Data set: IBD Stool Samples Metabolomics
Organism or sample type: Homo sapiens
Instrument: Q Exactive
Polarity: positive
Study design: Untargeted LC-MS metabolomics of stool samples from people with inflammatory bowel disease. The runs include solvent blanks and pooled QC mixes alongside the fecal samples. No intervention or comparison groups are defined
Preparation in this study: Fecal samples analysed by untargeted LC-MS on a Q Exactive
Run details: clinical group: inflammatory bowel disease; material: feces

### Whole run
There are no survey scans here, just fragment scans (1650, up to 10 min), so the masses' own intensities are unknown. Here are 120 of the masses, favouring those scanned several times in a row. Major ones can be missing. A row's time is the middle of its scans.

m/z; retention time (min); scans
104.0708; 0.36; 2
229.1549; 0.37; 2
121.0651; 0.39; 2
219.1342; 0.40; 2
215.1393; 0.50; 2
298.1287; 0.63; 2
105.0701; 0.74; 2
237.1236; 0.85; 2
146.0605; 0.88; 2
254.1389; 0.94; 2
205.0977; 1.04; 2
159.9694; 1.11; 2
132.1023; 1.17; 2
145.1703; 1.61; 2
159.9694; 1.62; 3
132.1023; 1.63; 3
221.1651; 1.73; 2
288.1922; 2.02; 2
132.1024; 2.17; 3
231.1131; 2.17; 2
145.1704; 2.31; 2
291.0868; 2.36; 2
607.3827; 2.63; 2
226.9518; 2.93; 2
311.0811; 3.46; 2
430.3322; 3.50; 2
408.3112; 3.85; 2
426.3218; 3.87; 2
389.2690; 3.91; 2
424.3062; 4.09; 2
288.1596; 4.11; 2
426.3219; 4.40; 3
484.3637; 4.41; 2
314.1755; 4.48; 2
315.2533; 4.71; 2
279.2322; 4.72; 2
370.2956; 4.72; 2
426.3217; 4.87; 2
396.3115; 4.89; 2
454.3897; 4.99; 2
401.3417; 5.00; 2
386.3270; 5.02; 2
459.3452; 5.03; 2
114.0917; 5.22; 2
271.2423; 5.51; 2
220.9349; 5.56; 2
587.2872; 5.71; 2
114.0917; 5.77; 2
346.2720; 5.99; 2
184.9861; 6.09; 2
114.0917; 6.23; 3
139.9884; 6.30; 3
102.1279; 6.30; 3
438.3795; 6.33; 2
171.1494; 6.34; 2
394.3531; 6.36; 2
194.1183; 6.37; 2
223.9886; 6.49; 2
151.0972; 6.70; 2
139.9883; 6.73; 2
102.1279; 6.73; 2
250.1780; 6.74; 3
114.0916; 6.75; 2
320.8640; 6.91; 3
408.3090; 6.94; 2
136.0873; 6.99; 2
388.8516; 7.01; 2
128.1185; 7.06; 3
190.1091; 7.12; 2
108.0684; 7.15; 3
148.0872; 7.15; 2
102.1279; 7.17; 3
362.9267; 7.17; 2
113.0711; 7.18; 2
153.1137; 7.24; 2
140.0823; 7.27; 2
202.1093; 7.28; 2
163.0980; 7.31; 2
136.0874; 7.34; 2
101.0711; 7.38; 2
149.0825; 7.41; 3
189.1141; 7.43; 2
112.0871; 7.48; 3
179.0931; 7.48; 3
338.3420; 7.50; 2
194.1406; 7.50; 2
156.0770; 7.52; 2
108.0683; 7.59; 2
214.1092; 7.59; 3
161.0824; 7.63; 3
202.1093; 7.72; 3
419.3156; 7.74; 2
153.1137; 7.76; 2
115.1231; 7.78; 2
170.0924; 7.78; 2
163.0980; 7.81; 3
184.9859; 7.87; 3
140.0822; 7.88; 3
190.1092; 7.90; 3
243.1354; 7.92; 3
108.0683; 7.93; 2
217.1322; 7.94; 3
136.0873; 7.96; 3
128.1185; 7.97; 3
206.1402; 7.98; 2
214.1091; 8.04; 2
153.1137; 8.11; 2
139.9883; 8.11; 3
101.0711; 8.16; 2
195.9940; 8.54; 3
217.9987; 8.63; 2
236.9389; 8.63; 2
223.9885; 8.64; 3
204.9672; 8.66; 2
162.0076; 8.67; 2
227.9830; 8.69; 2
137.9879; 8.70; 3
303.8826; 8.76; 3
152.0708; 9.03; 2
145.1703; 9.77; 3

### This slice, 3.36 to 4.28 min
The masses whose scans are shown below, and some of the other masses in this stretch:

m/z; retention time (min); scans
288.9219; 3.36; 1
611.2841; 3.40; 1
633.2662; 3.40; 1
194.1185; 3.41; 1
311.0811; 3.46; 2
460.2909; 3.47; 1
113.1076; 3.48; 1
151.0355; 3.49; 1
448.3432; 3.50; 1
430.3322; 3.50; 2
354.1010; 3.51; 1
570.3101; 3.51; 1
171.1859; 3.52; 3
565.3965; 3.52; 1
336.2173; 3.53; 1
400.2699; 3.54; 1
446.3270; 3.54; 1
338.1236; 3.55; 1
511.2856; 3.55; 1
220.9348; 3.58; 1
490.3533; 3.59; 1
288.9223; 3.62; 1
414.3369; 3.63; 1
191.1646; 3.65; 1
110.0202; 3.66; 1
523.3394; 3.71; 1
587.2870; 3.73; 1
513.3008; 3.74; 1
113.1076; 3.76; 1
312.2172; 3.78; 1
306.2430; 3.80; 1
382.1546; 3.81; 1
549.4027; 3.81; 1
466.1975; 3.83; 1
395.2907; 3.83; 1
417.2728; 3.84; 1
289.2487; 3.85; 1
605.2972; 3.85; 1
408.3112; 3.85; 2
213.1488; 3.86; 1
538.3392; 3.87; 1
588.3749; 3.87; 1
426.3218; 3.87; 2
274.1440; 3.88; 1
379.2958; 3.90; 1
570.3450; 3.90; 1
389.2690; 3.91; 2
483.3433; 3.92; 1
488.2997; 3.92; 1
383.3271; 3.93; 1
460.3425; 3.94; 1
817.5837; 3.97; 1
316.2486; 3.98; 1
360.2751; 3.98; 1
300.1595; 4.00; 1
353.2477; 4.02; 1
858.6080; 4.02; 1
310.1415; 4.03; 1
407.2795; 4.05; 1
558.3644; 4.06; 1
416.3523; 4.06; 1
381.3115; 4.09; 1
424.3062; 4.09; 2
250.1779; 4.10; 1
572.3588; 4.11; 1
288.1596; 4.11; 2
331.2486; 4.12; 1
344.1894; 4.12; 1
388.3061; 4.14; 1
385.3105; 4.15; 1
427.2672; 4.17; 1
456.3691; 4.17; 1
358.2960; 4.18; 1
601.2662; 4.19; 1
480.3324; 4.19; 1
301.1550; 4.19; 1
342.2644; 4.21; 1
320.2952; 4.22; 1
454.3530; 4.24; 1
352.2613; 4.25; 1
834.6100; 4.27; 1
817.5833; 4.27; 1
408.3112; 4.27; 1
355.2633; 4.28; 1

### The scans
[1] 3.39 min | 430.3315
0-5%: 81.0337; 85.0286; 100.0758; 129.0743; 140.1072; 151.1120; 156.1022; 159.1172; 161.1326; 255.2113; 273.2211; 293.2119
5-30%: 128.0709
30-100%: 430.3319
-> Ion C27H44NO3+, likely [M+H]+ of C27H43NO3; structure open. Confidence 0.91.
Peaks:
  m/z 81.0337 C5H5O+
  m/z 100.0758 C5H10NO+
  m/z 128.0709 C6H10NO2+
  m/z 140.1072 C8H14NO+
  m/z 151.1120 C10H15O+
  m/z 161.1326 C12H17+
  m/z 255.2113 C19H27+
  m/z 273.2211 C19H29O+
  m/z 293.2119 C18H29O3+
  m/z 430.3319 C27H44NO3+ precursor

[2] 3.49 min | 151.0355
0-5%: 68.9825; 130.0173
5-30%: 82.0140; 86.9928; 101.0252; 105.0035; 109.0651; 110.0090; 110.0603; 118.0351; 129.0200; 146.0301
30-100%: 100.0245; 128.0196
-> Reads as magnesium adduct ion (MgC5H7N2O2+). Confidence 0.79.

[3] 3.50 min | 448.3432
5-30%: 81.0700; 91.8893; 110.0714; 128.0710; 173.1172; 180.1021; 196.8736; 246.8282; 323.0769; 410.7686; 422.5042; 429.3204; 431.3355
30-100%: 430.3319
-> Composition C27H46NO4+; not identified further. This scan alone may not settle the call. Confidence 0.96.
Peaks:
  m/z 81.0700 C6H9+
  m/z 128.0710 C6H10NO2+
  m/z 173.1172 C9H17O3+
  m/z 180.1021 C10H14NO2+
  m/z 430.3319 C27H44NO3+

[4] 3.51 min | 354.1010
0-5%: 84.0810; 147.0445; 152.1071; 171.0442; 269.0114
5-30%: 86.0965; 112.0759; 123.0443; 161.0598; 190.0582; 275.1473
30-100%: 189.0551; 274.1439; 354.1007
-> Ion C16H20NO6S+, likely [M+H]+ of C16H19NO6S; structure open. Confidence 0.98.
Peaks:
  m/z 84.0810 C5H10N+
  m/z 86.0965 C5H12N+
  m/z 112.0759 C6H10NO+
  m/z 123.0443 C7H7O2+
  m/z 147.0445 C9H7O2+
  m/z 152.1071 C9H14NO+
  m/z 161.0598 C10H9O2+
  m/z 189.0551 C11H9O3+
  m/z 269.0114 C11H9O6S+
  m/z 274.1439 C16H20NO3+
  m/z 354.1007 C16H20NO6S+ precursor
Candidates for C16H19NO6S [M+H]+, with the chance of each:
  O=C(C=CC=Cc1ccc(O)c(OS(=O)(=O)O)c1)N1CCCCC1 (in silico) (0.08)
  O=C(C=CC=Cc1ccc(OS(=O)(=O)O)c(O)c1)N1CCCCC1 (in silico) (0.07)
  other (0.85)

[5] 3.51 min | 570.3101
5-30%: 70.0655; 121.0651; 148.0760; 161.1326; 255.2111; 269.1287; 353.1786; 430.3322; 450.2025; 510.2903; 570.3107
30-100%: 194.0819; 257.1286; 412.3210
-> Ion C29H48NO8S+, likely [M+H]+ of C29H47NO8S; structure open. This scan alone may not settle the call. Confidence 0.87.
Peaks:
  m/z 70.0655 C4H8N+
  m/z 121.0651 C8H9O+
  m/z 148.0760 C9H10NO+
  m/z 161.1326 C12H17+
  m/z 194.0819 C10H12NO3+
  m/z 255.2111 C19H27+
  m/z 353.1786 C19H29O4S+
  m/z 412.3210 C27H42NO2+
  m/z 430.3322 C27H44NO3+
  m/z 510.2903 C27H44NO6S+
  m/z 570.3107 C29H48NO8S+ precursor

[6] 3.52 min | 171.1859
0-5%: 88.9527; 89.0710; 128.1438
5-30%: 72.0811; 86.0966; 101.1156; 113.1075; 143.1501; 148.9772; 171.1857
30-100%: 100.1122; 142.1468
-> Ion C10H23N2+, likely [M+H]+ of C10H22N2; structure open. Confidence 0.89.
Peaks:
  m/z 72.0811 C4H10N+
  m/z 86.0966 C5H12N+
  m/z 100.1122 C6H14N+
  m/z 113.1075 C6H13N2+
  m/z 128.1438 C8H18N+
  m/z 171.1857 C10H23N2+ precursor
Candidates for C10H22N2 [M+H]+, with the chance of each:
  N,N,N',N'-tetraethylethene-1,2-diamine, CCN(C=CN(CC)CC)CC (0.17)
  other (0.83)

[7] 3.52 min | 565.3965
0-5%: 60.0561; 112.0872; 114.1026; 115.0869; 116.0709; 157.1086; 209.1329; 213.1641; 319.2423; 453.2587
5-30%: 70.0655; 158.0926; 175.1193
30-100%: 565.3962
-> Formula C30H52N4O6, ion [M+H]+. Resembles Arg-CA (C1C2C(C(O)CC3CC(O)CCC32C)C2CCC(C(C)CCC(=O)NC(CCCN=C(N)N)C(=O)O)C2(C)C1O) but not peak for peak; possibly an isomer.
Peaks:
  m/z 70.0655 C4H8N+
  m/z 112.0872 C5H10N3+
  m/z 114.1026 C5H12N3+
  m/z 115.0869 C5H11N2O+
  m/z 116.0709 C5H10NO2+
  m/z 158.0926 C6H12N3O2+
  m/z 175.1193 C6H15N4O2+
  m/z 209.1329 C16H17+
  m/z 213.1641 C16H21+
  m/z 565.3962 C30H53N4O6+ precursor

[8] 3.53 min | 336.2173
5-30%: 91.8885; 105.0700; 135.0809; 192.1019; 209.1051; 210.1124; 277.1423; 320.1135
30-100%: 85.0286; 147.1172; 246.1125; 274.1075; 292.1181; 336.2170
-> Ion C19H30NO4+, likely [M+H]+ of C19H29NO4; structure open.

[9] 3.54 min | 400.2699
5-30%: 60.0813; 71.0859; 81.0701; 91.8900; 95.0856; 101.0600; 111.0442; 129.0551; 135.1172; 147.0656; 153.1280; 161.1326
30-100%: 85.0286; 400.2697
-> Lipid: CAR 14:2;O2 (C21H37NO6, [M+H]+).
Peaks:
  m/z 60.0813 C3H10N+
  m/z 71.0859 C5H11+
  m/z 81.0701 C6H9+
  m/z 85.0286 C4H5O2+
  m/z 95.0856 C7H11+
  m/z 101.0600 C5H9O2+
  m/z 111.0442 C6H7O2+
  m/z 129.0551 C6H9O3+
  m/z 135.1172 C10H15+
  m/z 147.0656 C6H11O4+
  m/z 153.1280 C10H17O+
  m/z 161.1326 C12H17+
  m/z 400.2697 C21H38NO6+ precursor

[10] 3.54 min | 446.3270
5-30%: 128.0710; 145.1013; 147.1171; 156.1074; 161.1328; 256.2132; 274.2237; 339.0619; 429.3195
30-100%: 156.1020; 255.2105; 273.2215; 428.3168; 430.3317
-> Composition C27H44NO4+; not identified further. Confidence 1.00. Likely class: Steroids and steroid derivatives.
Peaks:
  m/z 128.0710 C6H10NO2+
  m/z 145.1013 C11H13+
  m/z 147.1171 C11H15+
  m/z 156.1020 C8H14NO2+
  m/z 161.1328 C12H17+
  m/z 255.2105 C19H27+
  m/z 273.2215 C19H29O+
  m/z 428.3168 C27H42NO3+

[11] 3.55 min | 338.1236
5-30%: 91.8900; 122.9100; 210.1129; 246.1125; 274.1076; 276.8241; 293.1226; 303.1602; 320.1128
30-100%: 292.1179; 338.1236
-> Composition C16H20NO7+; not identified further. Confidence 0.96.
Peaks:
  m/z 210.1129 C11H16NO3+
  m/z 246.1125 C14H16NO3+
  m/z 274.1076 C15H16NO4+
  m/z 292.1179 C15H18NO5+
  m/z 320.1128 C16H18NO6+
  m/z 338.1236 C16H20NO7+ precursor

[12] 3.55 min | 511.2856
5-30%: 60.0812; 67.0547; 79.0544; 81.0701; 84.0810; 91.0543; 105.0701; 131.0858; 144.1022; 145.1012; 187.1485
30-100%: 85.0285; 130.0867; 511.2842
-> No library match. Ranked ion formulas (unconfirmed): C22H43N2O11+ 0.11. By mass alone: 145.1012 C11H13+, 144.1022 C7H14NO2+, 131.0858 C10H11+, 130.0867 C6H12NO2+, 105.0701 C8H9+, 91.0543 C7H7+, 85.0285 C4H5O2+, 84.0810 C5H10N+, 81.0701 C6H9+, 79.0544 C6H7+, 67.0547 C5H7+, 60.0812 C3H10N+.

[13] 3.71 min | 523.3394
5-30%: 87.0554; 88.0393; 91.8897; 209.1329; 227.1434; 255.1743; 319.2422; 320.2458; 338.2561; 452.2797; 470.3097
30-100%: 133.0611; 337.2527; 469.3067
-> Likely Asn-CA, CC(CCC(=O)NC(CC(N)=O)C(=O)O)C1CCC2C3C(O)CC4CC(O)CCC4(C)C3CC(O)C12C or a close isomer (C28H46N2O7, [M+H]+). Confidence 0.75. Likely class: Steroids and steroid derivatives.
Peaks:
  m/z 87.0554 C3H7N2O+
  m/z 88.0393 C3H6NO2+
  m/z 133.0611 C4H9N2O3+
  m/z 209.1329 C16H17+
  m/z 227.1434 C16H19O+
  m/z 255.1743 C18H23O+
  m/z 452.2797 C28H38NO4+
  m/z 469.3067 C28H41N2O4+
Candidates for C28H46N2O7 [M+H]+, with the chance of each:
  Asn-CA, CC(CCC(=O)NC(CC(N)=O)C(=O)O)C1CCC2C3C(O)CC4CC(O)CCC4(C)C3CC(O)C12C (0.13)
  other (0.87)

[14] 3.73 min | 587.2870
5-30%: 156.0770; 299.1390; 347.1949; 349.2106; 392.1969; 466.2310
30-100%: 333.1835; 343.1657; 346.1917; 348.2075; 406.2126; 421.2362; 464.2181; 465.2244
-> Ion C33H39N4O6+, likely [M+H]+ of C33H38N4O6; structure open. Confidence 0.96. Likely class: Tetrapyrroles and derivatives.
Peaks:
  m/z 156.0770 C6H10N3O2+
  m/z 299.1390 C17H19N2O3+
  m/z 333.1835 C21H23N3O+•
  m/z 343.1657 C19H23N2O4+
  m/z 346.1917 C22H24N3O+
  m/z 348.2075 C22H26N3O+
  m/z 392.1969 C23H26N3O3+
  m/z 406.2126 C24H28N3O3+
  m/z 421.2362 C25H31N3O3+•
  m/z 464.2181 C26H30N3O5+
Candidates for C33H38N4O6 [M+H]+, with the chance of each:
  C=CC1=C(C)C(Cc2[nH]c(C=c3[nH]c(=CC4=NC(=O)C(C)C4=CC)c(C)c3CCC(=O)O)c(CCC(=O)O)c2C)NC1=O (0.22)
  other (0.78)

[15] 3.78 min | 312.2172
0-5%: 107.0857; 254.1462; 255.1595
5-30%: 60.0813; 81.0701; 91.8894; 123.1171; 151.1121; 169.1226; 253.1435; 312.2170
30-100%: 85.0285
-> Fragments are those of a acylcarnitine. Mass fits CAR 10:2, C17H29NO4, as [M+H]+.
Peaks:
  m/z 60.0813 C3H10N+
  m/z 81.0701 C6H9+
  m/z 85.0285 C4H5O2+
  m/z 123.1171 C9H15+
  m/z 151.1121 C10H15O+
  m/z 169.1226 C10H17O2+
  m/z 253.1435 C14H21O4+
  m/z 255.1595 C14H23O4+
  m/z 312.2170 C17H30NO4+ precursor

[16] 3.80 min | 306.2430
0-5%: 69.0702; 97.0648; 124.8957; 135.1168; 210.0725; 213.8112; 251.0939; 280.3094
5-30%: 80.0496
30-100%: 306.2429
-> Composition C19H32NO2+; not identified further. Confidence 0.98.
Peaks:
  m/z 69.0702 C5H9+
  m/z 80.0496 C5H6N+
  m/z 97.0648 C6H9O+
  m/z 135.1168 C10H15+
  m/z 306.2429 C19H32NO2+ precursor

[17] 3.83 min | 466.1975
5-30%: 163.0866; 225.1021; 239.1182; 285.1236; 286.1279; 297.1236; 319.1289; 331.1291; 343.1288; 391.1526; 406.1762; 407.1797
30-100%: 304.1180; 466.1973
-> Ion C25H28N3O6+, likely [M+H]+ of C25H27N3O6; structure open. Confidence 0.96. Likely class: Tetrapyrroles and derivatives.
Peaks:
  m/z 163.0866 C9H11N2O+
  m/z 225.1021 C14H13N2O+
  m/z 239.1182 C15H15N2O+
  m/z 285.1236 C16H17N2O3+
  m/z 297.1236 C17H17N2O3+
  m/z 304.1180 C16H18NO5+
  m/z 319.1289 C16H19N2O5+
  m/z 331.1291 C17H19N2O5+
  m/z 343.1288 C18H19N2O5+
  m/z 391.1526 C22H21N3O4+•
  m/z 406.1762 C23H24N3O4+
  m/z 466.1973 C25H28N3O6+ precursor
Candidates for C25H27N3O6 [M+H]+, with the chance of each:
  Uroerythrin, C=CC1=C(C)C(=O)N=C1C=c1[nH]c(=Cc2[nH]c(O)c(C)c2CCC(=O)O)c(CCC(=O)O)c1C (0.29)
  C=CC1=C(C)C(=Cc2[nH]c(C=C3NC(=O)C(C)=C3CCC(=O)O)c(CCC(=O)O)c2C)NC1=O (0.25)
  other (0.46)

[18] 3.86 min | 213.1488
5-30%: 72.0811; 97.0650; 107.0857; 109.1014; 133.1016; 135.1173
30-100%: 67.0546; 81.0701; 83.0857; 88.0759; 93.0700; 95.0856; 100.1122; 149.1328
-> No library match. No formula scored well. Losses from the precursor: CH2O2 + H2O to 149.1328. By mass alone: 149.1328 C11H17+, 135.1173 C10H15+, 109.1014 C8H13+, 107.0857 C8H11+, 97.0650 C6H9O+, 95.0856 C7H11+, 93.0700 C7H9+, 83.0857 C6H11+, 81.0701 C6H9+, 67.0546 C5H7+.

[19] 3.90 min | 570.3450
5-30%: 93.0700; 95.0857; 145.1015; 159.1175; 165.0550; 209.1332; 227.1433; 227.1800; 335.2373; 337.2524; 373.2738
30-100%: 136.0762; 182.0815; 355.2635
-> Ion C33H48NO7+, likely [M+H]+ of C33H47NO7; structure open. This scan alone may not settle the call. Confidence 0.72.
Peaks:
  m/z 93.0700 C7H9+
  m/z 95.0857 C7H11+
  m/z 136.0762 C8H10NO+
  m/z 145.1015 C11H13+
  m/z 159.1175 C12H15+
  m/z 165.0550 C9H9O3+
  m/z 182.0815 C9H12NO3+
  m/z 209.1332 C16H17+
  m/z 227.1433 C16H19O+
  m/z 227.1800 C17H23+
  m/z 335.2373 C24H31O+
  m/z 337.2524 C24H33O+
  m/z 355.2635 C24H35O2+
  m/z 373.2738 C24H37O3+

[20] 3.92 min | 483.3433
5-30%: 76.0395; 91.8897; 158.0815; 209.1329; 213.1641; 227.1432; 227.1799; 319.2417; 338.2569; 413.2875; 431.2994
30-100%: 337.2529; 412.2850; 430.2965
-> [M+NH4]+ of C26H43NO6. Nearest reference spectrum glycocholic acid, CC(CCC(O)=NCC(=O)O)C1CCC2C3C(O)CC4CC(O)CCC4(C)C3CC(O)C12C; the fit is partial, so an isomer is as likely. Belongs to Lipids and lipid-like molecules > Steroids and steroid derivatives.
Peaks:
  m/z 76.0395 C2H6NO2+
  m/z 158.0815 C7H12NO3+
  m/z 209.1329 C16H17+
  m/z 213.1641 C16H21+
  m/z 227.1432 C16H19O+
  m/z 227.1799 C17H23+
  m/z 319.2417 C24H31+
  m/z 337.2529 C24H33O+
  m/z 412.2850 C26H38NO3+
  m/z 430.2965 C26H40NO4+

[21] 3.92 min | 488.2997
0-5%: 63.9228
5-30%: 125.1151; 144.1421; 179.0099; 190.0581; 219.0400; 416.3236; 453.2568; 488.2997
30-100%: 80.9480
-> Elutes with scan 20, and together they fit one molecule, C26H43NO6, as [M+NH4]+ there and [M+Na]+ here. That would make the ion C26H43NNaO6+.

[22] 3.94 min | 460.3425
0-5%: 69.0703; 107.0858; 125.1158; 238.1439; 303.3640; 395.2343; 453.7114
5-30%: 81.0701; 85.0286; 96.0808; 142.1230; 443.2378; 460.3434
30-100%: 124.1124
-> Best ion formula, uncertain: C28H46NO4+. Another ion of the same compound would help confirm this. Confidence 0.81.
Peaks:
  m/z 69.0703 C5H9+
  m/z 81.0701 C6H9+
  m/z 85.0286 C4H5O2+
  m/z 96.0808 C6H10N+
  m/z 124.1124 C8H14N+
  m/z 142.1230 C8H16NO+
  m/z 238.1439 C13H20NO3+
  m/z 460.3434 C28H46NO4+ precursor

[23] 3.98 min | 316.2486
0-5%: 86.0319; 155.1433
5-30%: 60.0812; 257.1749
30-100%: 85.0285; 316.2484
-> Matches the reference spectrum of CAR 10:0: C17H33NO4, ion [M+H]+. Compound class: acylcarnitine.
Peaks:
  m/z 60.0812 C3H10N+
  m/z 85.0285 C4H5O2+
  m/z 155.1433 C10H19O+
  m/z 257.1749 C14H25O4+
  m/z 316.2484 C17H34NO4+ precursor

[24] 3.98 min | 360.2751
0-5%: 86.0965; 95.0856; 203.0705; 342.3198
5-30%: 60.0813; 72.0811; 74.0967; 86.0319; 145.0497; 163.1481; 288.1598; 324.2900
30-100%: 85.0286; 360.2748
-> Fragments are those of a acylcarnitine. Mass fits CAR 12:0;O, C19H37NO5, as [M+H]+. Only the carbons, unsaturation and extra oxygens of the chain are known.
Peaks:
  m/z 60.0813 C3H10N+
  m/z 72.0811 C4H10N+
  m/z 74.0967 C4H12N+
  m/z 85.0286 C4H5O2+
  m/z 86.0965 C5H12N+
  m/z 95.0856 C7H11+
  m/z 145.0497 C6H9O4+
  m/z 163.1481 C12H19+
  m/z 360.2748 C19H38NO5+ precursor

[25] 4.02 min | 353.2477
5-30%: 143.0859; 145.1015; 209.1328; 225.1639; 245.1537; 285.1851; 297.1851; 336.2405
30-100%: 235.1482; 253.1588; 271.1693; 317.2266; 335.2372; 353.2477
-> Composition C24H33O2+; not identified further. Confidence 0.99. Likely class: Steroids and steroid derivatives.
Peaks:
  m/z 143.0859 C11H11+
  m/z 145.1015 C11H13+
  m/z 209.1328 C16H17+
  m/z 225.1639 C17H21+
  m/z 235.1482 C18H19+
  m/z 245.1537 C16H21O2+
  m/z 253.1588 C18H21O+
  m/z 271.1693 C18H23O2+
  m/z 285.1851 C19H25O2+
  m/z 297.1851 C20H25O2+
  m/z 317.2266 C24H29+
  m/z 335.2372 C24H31O+
  m/z 353.2477 C24H33O2+ precursor

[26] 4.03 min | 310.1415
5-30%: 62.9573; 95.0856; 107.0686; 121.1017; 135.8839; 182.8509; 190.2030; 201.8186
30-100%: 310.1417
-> Composition C17H21NNaO3+; not identified further. Another ion of the same compound would help confirm this.

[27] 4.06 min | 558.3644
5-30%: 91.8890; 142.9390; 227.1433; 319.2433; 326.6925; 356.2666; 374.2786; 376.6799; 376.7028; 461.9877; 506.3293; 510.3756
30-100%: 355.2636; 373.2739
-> Composition C29H52NO9+; not identified further. This scan alone may not settle the call. Much of the strong signal is not assigned to this ion.

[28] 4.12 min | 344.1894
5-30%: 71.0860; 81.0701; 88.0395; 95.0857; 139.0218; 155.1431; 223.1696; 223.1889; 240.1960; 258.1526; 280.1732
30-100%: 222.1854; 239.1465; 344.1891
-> Ion C17H30NO4S+, likely [M+H]+ of C17H29NO4S; structure open. Confidence 0.76. Likely class: Carboxylic acids and derivatives.
Peaks:
  m/z 71.0860 C5H11+
  m/z 81.0701 C6H9+
  m/z 88.0395 C3H6NO2+
  m/z 95.0857 C7H11+
  m/z 139.0218 C7H7OS+
  m/z 155.1431 C10H19O+
  m/z 222.1854 C14H24NO+
  m/z 223.1696 C14H23O2+
  m/z 239.1465 C14H23OS+
  m/z 240.1960 C14H26NO2+
  m/z 258.1526 C13H24NO2S+
  m/z 280.1732 C16H26NOS+
  m/z 344.1891 C17H30NO4S+ precursor

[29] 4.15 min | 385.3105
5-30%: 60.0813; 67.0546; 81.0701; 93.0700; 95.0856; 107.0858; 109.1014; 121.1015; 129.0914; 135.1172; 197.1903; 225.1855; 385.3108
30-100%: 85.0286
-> Composition C26H41O2+; not identified further. Confidence 1.00.
Peaks:
  m/z 67.0546 C5H7+
  m/z 81.0701 C6H9+
  m/z 85.0286 C4H5O2+
  m/z 93.0700 C7H9+
  m/z 95.0856 C7H11+
  m/z 107.0858 C8H11+
  m/z 109.1014 C8H13+
  m/z 121.1015 C9H13+
  m/z 129.0914 C7H13O2+
  m/z 135.1172 C10H15+
  m/z 197.1903 C13H25O+
  m/z 225.1855 C14H25O2+
  m/z 385.3108 C26H41O2+ precursor

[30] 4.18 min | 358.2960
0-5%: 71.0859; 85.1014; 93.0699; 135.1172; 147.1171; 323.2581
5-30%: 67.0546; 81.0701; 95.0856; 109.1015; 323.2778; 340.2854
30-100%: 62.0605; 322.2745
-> Composition C20H40NO4+; not identified further. Confidence 0.99. Likely class: Organonitrogen compounds.
Peaks:
  m/z 62.0605 C2H8NO+
  m/z 67.0546 C5H7+
  m/z 71.0859 C5H11+
  m/z 81.0701 C6H9+
  m/z 93.0699 C7H9+
  m/z 95.0856 C7H11+
  m/z 109.1015 C8H13+
  m/z 135.1172 C10H15+
  m/z 147.1171 C11H15+
  m/z 322.2745 C20H36NO2+
  m/z 323.2581 C20H35O3+
  m/z 340.2854 C20H38NO3+

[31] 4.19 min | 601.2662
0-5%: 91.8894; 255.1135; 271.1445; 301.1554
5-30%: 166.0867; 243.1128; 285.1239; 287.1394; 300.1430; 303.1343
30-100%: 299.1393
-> Composition C33H37N4O7+; not identified further. Confidence 0.95. Likely class: Tetrapyrroles and derivatives.
Peaks:
  m/z 166.0867 C9H12NO2+
  m/z 243.1128 C14H15N2O2+
  m/z 285.1239 C16H17N2O3+
  m/z 287.1394 C16H19N2O3+
  m/z 299.1393 C17H19N2O3+
  m/z 303.1343 C16H19N2O4+

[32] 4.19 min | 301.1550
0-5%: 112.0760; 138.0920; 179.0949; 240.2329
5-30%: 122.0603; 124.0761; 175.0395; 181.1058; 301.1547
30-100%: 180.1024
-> Composition C17H21N2O3+; not identified further. Confidence 0.98.
Peaks:
  m/z 112.0760 C6H10NO+
  m/z 122.0603 C7H8NO+
  m/z 124.0761 C7H10NO+
  m/z 138.0920 C8H12NO+
  m/z 175.0395 C10H7O3+
  m/z 180.1024 C10H14NO2+
  m/z 301.1547 C17H21N2O3+ precursor

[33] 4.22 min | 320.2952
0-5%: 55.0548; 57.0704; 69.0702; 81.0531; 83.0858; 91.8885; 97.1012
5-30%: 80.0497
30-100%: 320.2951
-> Ion C21H38NO+, likely [M]+ of C21H38NO; structure open. Confidence 0.85. Likely class: Pyridines and derivatives.
Peaks:
  m/z 55.0548 C4H7+
  m/z 57.0704 C4H9+
  m/z 69.0702 C5H9+
  m/z 80.0497 C5H6N+
  m/z 83.0858 C6H11+
  m/z 320.2951 C21H38NO+ precursor
Candidates for C21H38NO [M]+, with the chance of each:
  16-pyridin-1-ium-1-ylhexadecan-1-ol, OCCCCCCCCCCCCCCCC[n+]1ccccc1 (0.16)
  other (0.84)

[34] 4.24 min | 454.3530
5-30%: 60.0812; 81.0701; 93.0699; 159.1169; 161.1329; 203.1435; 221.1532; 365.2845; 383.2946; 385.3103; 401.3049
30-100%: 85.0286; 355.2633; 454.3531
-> CAR 19:2;O, C26H47NO5, [M+H]+; acylcarnitine by its class-specific fragments.
Peaks:
  m/z 60.0812 C3H10N+
  m/z 81.0701 C6H9+
  m/z 85.0286 C4H5O2+
  m/z 93.0699 C7H9+
  m/z 159.1169 C12H15+
  m/z 161.1329 C12H17+
  m/z 203.1435 C14H19O+
  m/z 221.1532 C14H21O2+
  m/z 355.2633 C24H35O2+
  m/z 365.2845 C26H37O+
  m/z 383.2946 C26H39O2+
  m/z 401.3049 C26H41O3+
  m/z 454.3531 C26H48NO5+ precursor

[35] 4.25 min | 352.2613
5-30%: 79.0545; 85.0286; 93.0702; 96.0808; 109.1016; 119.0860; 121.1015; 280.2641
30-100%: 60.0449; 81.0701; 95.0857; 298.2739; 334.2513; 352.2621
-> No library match. Ranked ion formulas (unconfirmed): C17H39NO4P+ 0.30. Losses from the precursor: H2O to 334.2513. By mass alone: 121.1015 C9H13+, 119.0860 C9H11+, 109.1016 C8H13+, 96.0808 C6H10N+, 95.0857 C7H11+, 93.0702 C7H9+, 85.0286 C4H5O2+, 81.0701 C6H9+, 79.0545 C6H7+, 60.0449 C2H6NO+.

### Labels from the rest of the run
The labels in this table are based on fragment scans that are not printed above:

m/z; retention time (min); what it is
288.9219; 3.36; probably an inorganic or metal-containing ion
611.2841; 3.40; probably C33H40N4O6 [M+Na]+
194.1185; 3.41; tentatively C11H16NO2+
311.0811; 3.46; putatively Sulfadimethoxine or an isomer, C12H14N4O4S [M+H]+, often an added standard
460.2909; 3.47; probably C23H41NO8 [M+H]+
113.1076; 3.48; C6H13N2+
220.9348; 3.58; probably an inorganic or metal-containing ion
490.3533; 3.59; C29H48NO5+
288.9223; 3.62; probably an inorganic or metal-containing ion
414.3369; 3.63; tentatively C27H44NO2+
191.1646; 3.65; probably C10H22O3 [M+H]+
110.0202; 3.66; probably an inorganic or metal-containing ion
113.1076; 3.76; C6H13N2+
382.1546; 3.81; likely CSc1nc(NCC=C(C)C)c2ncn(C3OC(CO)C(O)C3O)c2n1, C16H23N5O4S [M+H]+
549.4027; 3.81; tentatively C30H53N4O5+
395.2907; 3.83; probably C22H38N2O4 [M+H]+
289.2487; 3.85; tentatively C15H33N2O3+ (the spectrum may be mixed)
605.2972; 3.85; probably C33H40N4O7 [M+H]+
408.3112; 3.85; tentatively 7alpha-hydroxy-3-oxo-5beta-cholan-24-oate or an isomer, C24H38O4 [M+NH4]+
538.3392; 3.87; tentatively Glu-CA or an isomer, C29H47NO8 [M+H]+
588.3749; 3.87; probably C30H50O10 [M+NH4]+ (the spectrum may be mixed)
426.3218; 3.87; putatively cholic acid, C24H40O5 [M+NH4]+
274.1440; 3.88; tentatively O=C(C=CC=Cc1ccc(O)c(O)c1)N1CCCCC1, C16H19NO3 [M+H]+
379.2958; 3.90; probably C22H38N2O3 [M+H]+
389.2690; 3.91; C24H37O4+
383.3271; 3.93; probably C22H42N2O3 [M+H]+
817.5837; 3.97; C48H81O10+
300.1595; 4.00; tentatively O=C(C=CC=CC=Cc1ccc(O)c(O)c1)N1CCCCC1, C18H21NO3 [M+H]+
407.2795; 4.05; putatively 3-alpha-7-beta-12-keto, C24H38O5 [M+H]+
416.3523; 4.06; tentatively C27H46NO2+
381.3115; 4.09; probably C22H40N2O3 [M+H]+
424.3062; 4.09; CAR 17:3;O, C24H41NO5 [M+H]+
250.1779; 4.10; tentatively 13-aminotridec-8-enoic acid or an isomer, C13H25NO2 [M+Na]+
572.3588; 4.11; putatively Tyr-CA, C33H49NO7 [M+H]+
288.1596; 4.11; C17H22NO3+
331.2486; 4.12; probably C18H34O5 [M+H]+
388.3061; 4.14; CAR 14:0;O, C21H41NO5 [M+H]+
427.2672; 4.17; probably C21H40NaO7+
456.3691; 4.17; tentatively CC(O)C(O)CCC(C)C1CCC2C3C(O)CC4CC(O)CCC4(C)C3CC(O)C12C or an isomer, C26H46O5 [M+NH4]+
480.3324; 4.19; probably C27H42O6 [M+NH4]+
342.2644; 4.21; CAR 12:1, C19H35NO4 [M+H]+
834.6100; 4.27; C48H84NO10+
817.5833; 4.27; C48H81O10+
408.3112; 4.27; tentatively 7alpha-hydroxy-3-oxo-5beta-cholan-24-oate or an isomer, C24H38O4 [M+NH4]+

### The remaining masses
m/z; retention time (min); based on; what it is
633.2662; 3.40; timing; probably [M+2Na-H]+ of the molecule that gives 611.2841 (C33H40N4O6)
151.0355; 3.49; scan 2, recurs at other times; probably a magnesium adduct ion (perhaps background, or a peak's tail)
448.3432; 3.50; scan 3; probably C27H46NO4+
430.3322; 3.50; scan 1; probably C27H43NO3 [M+H]+
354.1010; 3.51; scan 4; probably C16H19NO6S [M+H]+
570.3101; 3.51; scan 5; probably C29H47NO8S [M+H]+
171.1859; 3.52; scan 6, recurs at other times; probably C10H22N2 [M+H]+ (perhaps background, or a peak's tail)
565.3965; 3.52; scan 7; tentatively Arg-CA or an isomer, C30H52N4O6 [M+H]+
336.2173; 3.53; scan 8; probably C19H29NO4 [M+H]+
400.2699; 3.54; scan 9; CAR 14:2;O2, C21H37NO6 [M+H]+
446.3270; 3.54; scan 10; C27H44NO4+
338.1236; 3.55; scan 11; C16H20NO7+
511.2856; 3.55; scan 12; unlabelled
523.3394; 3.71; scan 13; likely Asn-CA or an isomer, C28H46N2O7 [M+H]+
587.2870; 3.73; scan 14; probably C33H38N4O6 [M+H]+
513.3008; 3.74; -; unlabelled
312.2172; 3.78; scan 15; CAR 10:2, C17H29NO4 [M+H]+
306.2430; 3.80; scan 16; C19H32NO2+
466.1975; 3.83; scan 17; probably C25H27N3O6 [M+H]+
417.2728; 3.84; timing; probably [M+Na]+ of the molecule that gives 395.2907 (C22H38N2O4)
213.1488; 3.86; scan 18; unlabelled
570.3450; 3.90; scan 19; probably C33H47NO7 [M+H]+
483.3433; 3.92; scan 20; tentatively glycocholic acid or an isomer, C26H43NO6 [M+NH4]+
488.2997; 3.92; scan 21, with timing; probably [M+Na]+ of the molecule that gives 483.3433 (tentatively glycocholic acid or an isomer)
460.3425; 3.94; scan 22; tentatively C28H46NO4+
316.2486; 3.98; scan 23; putatively CAR 10:0, C17H33NO4 [M+H]+
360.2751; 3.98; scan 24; CAR 12:0;O, C19H37NO5 [M+H]+
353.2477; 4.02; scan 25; C24H33O2+
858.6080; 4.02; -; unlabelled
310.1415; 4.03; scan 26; probably C17H21NNaO3+
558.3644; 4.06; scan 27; probably C29H52NO9+ (the spectrum may be mixed)
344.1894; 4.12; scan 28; probably C17H29NO4S [M+H]+
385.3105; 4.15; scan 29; C26H41O2+
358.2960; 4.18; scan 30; C20H40NO4+
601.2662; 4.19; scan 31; C33H37N4O7+
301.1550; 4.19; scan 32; C17H21N2O3+
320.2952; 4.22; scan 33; probably C21H38NO [M]+
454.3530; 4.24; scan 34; CAR 19:2;O, C26H47NO5 [M+H]+
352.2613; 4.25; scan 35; unlabelled
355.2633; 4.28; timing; probably [M+H-2H2O]+ of the molecule that gives 408.3112 (tentatively 7alpha-hydroxy-3-oxo-5beta-cholan-24-oate or an isomer)

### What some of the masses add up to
- At 3.40 min, 2 masses probably come from one molecule, C33H40N4O6: 611.2841 [M+Na]+ and 633.2662 [M+2Na-H]+.
- At 3.83 min, 2 masses probably come from one molecule, C22H38N2O4: 395.2907 [M+H]+ and 417.2728 [M+Na]+.
- At 3.92 min, 2 masses probably come from one molecule, tentatively glycocholic acid or an isomer (C26H43NO6): 483.3433 [M+NH4]+ and 488.2997 [M+Na]+.
- At 4.27 min, 2 masses probably come from one molecule, tentatively 7alpha-hydroxy-3-oxo-5beta-cholan-24-oate or an isomer (C24H38O4): 408.3112 [M+NH4]+ and 355.2633 [M+H-2H2O]+.